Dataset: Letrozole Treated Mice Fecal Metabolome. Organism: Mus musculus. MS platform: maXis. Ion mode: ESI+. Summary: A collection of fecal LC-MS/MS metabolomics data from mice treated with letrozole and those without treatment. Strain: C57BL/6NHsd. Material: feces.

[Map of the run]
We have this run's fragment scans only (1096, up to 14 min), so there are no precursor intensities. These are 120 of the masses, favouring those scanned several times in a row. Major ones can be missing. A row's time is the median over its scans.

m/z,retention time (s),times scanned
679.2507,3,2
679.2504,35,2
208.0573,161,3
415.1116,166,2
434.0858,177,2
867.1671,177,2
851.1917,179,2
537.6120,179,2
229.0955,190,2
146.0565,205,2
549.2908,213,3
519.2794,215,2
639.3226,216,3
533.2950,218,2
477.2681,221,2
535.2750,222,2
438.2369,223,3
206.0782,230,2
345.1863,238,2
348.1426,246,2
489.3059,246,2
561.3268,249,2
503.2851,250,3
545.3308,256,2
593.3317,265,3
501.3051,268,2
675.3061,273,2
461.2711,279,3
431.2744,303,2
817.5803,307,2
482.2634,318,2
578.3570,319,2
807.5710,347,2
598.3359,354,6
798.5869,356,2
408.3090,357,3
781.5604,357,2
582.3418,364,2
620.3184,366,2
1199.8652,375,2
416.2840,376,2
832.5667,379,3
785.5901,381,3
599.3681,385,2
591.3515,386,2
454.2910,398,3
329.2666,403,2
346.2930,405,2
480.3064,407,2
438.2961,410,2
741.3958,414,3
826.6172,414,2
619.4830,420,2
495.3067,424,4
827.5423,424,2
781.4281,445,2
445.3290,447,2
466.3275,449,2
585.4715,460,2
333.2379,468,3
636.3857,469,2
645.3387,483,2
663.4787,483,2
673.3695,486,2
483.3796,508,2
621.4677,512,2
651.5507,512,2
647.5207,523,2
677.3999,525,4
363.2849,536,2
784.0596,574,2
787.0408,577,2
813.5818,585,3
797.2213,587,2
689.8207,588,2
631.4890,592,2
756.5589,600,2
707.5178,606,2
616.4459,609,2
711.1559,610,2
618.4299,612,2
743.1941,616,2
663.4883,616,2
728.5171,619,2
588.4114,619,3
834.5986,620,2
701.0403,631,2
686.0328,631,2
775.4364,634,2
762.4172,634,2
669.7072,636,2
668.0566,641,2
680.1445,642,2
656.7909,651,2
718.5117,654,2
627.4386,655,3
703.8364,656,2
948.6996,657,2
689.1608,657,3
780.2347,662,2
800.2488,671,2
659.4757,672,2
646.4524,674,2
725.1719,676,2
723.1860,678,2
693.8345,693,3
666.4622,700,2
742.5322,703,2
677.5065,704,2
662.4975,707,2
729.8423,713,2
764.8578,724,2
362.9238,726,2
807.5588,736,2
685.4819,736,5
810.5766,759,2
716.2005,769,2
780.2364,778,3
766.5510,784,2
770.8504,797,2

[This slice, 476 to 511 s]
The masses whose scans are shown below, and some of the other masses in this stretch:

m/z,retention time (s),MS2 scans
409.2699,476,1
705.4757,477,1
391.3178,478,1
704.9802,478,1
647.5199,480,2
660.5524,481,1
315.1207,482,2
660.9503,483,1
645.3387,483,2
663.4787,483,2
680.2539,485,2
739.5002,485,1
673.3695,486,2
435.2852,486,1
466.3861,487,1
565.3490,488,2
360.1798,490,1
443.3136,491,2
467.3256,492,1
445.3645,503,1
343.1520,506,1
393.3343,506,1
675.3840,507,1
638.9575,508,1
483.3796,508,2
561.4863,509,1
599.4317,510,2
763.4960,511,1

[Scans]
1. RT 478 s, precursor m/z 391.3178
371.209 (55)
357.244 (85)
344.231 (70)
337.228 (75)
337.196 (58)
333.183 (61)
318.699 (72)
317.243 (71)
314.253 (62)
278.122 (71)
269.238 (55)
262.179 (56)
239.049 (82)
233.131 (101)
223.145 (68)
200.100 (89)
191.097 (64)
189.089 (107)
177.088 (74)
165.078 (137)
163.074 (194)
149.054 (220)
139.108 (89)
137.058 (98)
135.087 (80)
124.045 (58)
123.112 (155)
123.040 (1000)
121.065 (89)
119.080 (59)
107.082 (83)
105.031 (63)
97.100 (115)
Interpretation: Low-mass fragments fit 119.080 C4H11N2O2+, 97.100 C7H13+.

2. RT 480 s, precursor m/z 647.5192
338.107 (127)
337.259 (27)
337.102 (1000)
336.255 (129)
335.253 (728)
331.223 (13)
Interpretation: Ion formula C38H72NaO6+; adduct and structure open.

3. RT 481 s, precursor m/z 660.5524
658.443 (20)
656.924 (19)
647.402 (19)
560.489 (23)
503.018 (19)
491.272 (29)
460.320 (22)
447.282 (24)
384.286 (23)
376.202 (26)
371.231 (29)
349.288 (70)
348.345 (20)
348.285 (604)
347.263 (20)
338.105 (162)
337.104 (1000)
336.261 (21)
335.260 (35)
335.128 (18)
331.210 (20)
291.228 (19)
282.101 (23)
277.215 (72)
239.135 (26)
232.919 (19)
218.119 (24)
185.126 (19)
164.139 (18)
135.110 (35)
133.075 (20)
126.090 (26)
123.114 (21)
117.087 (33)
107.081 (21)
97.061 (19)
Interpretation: Ion formula probably C41H74NO5+.

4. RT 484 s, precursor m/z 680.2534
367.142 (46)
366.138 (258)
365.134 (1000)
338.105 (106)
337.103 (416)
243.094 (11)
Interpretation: Candidate ion formulas, none certain: C32H42NO15+ 0.32.

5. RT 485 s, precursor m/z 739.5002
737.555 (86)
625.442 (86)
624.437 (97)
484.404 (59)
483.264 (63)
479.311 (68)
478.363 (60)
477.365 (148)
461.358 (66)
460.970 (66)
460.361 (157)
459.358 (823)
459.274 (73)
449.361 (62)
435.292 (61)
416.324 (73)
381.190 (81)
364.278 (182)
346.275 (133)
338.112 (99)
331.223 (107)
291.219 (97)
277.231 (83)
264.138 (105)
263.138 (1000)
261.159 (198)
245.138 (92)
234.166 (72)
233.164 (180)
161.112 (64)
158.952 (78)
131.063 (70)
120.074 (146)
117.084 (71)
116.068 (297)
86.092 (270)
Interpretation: Ion C42H67N4O7+, likely [M+H]+ of C42H66N4O7; structure open. (p = 0.90). Likely class: Carboxylic acids and derivatives.
Annotated peaks: 233.164 = C14H21N2O+; 245.138 = C13H17N4O+; 261.159 = C20H21+; 331.223 = C21H31O3+; 435.292 = C23H39N4O4+; 449.361 = C29H45N4+; 459.274 = C21H39N4O7+; 459.358 = C33H47O+; 478.363 = C32H48NO2+; 479.311 = C31H43O4+; 484.404 = C27H54N3O4+

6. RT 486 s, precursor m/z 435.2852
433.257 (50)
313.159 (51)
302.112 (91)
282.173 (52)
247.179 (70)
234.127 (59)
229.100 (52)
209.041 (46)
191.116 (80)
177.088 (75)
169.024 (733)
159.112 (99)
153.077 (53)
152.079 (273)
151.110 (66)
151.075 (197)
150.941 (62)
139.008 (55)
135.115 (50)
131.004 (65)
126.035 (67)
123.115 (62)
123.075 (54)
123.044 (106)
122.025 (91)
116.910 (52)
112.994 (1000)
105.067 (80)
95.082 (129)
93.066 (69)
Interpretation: Ion formula probably C22H44O6P+. Much of the strong signal is not assigned to this ion.

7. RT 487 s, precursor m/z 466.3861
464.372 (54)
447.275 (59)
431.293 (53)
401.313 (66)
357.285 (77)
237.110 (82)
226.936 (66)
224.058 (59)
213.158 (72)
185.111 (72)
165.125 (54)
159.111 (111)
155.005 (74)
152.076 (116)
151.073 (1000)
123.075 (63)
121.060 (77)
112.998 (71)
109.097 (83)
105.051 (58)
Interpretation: Ion formula probably C28H52NO4+. (p = 0.60).
Annotated peaks: 151.073 = C9H11O2+; 165.125 = C11H17O+; 237.110 = C13H17O4+

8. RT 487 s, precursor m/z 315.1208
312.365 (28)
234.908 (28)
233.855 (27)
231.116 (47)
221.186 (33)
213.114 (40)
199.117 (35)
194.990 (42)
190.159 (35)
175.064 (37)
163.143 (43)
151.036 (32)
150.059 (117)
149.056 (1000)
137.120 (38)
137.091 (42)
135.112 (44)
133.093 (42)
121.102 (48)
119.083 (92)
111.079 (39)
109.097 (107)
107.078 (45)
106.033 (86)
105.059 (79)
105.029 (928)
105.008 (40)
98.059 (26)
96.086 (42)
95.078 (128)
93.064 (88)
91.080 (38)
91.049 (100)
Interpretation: Ion formula C18H19O5+; adduct and structure open. This scan alone may not settle the call. Much of the strong signal is not assigned to this ion.

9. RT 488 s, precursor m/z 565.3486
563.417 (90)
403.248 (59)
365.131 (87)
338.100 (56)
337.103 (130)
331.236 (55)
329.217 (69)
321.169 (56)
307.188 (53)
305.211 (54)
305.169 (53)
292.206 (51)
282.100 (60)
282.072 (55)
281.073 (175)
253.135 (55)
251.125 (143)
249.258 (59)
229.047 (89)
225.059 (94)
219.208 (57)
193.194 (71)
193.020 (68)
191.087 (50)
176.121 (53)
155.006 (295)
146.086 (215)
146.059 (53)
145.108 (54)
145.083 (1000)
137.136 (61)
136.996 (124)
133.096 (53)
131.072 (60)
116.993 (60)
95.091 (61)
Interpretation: Ion formula probably C28H54O9P+. (p = 0.76).
Annotated peaks: 145.083 = C7H13O3+; 193.194 = C14H25+; 219.208 = C16H27+; 229.047 = C13H9O4+; 251.125 = C14H19O4+; 307.188 = C18H27O4+; 331.236 = C18H36O3P+; 337.103 = C13H22O8P+; 365.131 = C15H26O8P+

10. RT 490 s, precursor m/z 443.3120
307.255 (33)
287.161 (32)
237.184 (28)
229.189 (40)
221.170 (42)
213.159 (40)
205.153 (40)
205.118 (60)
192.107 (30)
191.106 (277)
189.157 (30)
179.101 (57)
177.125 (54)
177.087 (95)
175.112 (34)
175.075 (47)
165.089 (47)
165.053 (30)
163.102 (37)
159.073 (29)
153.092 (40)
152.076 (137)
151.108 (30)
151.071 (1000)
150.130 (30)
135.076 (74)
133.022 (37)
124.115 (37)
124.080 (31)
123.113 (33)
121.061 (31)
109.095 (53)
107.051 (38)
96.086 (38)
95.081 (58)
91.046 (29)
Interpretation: Ion formula probably C26H44NaO4+. (p = 0.51).
Annotated peaks: 135.076 = C7H12NaO+; 151.071 = C7H12NaO2+; 165.089 = C10H13O2+; 175.075 = C11H11O2+; 177.087 = C9H14NaO2+; 177.125 = C12H17O+; 179.101 = C9H16NaO2+; 191.106 = C12H15O2+; 205.118 = C11H18NaO2+; 205.153 = C12H22NaO+

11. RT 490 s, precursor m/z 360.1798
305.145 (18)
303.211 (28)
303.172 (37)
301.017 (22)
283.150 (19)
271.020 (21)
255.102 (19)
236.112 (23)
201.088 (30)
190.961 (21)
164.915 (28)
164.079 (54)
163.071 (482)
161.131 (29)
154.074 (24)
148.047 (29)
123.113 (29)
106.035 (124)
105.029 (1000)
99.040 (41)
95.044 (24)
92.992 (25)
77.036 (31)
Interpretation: Ion formula probably C20H26NO5+. This ion alone may not settle the call. Much of the strong signal is not assigned to this ion.

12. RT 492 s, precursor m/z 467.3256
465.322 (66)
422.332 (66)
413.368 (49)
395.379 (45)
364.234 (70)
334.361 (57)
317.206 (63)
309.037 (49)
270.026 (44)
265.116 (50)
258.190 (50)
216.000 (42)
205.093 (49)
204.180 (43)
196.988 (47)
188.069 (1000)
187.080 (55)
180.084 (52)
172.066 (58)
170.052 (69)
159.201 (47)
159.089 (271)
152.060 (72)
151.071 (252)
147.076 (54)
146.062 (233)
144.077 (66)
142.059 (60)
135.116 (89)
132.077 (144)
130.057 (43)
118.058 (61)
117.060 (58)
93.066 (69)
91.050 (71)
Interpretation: Probably FA 18:2 amide of tryptophan, C29H42N2O3, as [M+H]+. (p = 0.74).
Annotated peaks: 91.050 = C2H7N2O2+; 93.066 = C2H9N2O2+; 135.116 = C10H15+; 159.089 = C10H11N2+; 188.069 = C11H10NO2+; 205.093 = C11H13N2O2+; 317.206 = C20H29O3+

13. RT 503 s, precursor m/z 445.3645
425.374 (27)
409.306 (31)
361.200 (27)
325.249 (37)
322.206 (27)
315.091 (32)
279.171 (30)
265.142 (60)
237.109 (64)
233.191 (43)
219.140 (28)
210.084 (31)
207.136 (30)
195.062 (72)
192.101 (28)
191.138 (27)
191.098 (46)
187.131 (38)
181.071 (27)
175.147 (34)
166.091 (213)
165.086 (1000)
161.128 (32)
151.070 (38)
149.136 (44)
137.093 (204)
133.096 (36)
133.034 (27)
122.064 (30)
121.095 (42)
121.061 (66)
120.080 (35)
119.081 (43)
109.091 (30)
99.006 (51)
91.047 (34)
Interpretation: Ion formula probably C29H49O3+. This scan alone may not settle the call. Much of the strong signal is not assigned to this ion.

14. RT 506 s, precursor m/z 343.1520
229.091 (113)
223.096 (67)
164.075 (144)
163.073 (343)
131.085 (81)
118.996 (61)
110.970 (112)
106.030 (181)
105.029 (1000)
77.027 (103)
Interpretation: Ion formula C20H23O5+; adduct and structure open. Much of the strong signal is not assigned to this ion.

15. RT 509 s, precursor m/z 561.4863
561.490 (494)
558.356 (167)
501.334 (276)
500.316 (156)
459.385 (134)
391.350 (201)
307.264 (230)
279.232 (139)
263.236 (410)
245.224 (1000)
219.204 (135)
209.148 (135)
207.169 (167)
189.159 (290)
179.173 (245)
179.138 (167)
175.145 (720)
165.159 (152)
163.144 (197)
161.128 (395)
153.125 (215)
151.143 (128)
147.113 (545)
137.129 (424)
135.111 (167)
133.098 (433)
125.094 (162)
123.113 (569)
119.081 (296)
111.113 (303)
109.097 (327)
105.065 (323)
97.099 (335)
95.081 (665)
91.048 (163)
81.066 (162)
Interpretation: Ion formula C36H65O4+; adduct and structure open. This scan alone may not settle the call. Much of the strong signal is not assigned to this ion.

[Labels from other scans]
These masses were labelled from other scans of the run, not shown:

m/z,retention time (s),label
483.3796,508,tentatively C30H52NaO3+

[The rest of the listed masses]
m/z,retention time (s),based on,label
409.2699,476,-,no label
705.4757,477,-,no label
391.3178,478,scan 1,no label
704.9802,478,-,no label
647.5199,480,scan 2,probably C38H72NaO6+
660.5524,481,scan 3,tentatively C41H74NO5+
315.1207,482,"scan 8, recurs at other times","probably C18H19O5+ (the spectrum may be mixed) (perhaps background, or a peak's tail)"
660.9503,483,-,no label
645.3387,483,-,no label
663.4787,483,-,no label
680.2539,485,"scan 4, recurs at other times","no label (perhaps background, or a peak's tail)"
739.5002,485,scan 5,probably C42H66N4O7 [M+H]+
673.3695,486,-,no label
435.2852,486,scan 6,tentatively C22H44O6P+ (the spectrum may be mixed)
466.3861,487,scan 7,tentatively C28H52NO4+
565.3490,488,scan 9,tentatively C28H54O9P+
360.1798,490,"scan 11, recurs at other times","tentatively C20H26NO5+ (the spectrum may be mixed) (perhaps background, or a peak's tail)"
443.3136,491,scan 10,tentatively C26H44NaO4+
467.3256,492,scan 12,"likely FA 18:2 amide of tryptophan, C29H42N2O3 [M+H]+"
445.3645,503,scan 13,tentatively C29H49O3+ (the spectrum may be mixed)
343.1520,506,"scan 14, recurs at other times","probably C20H23O5+ (the spectrum may be mixed) (perhaps background, or a peak's tail)"
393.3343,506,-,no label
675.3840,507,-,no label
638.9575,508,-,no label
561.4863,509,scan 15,probably C36H65O4+ (the spectrum may be mixed)
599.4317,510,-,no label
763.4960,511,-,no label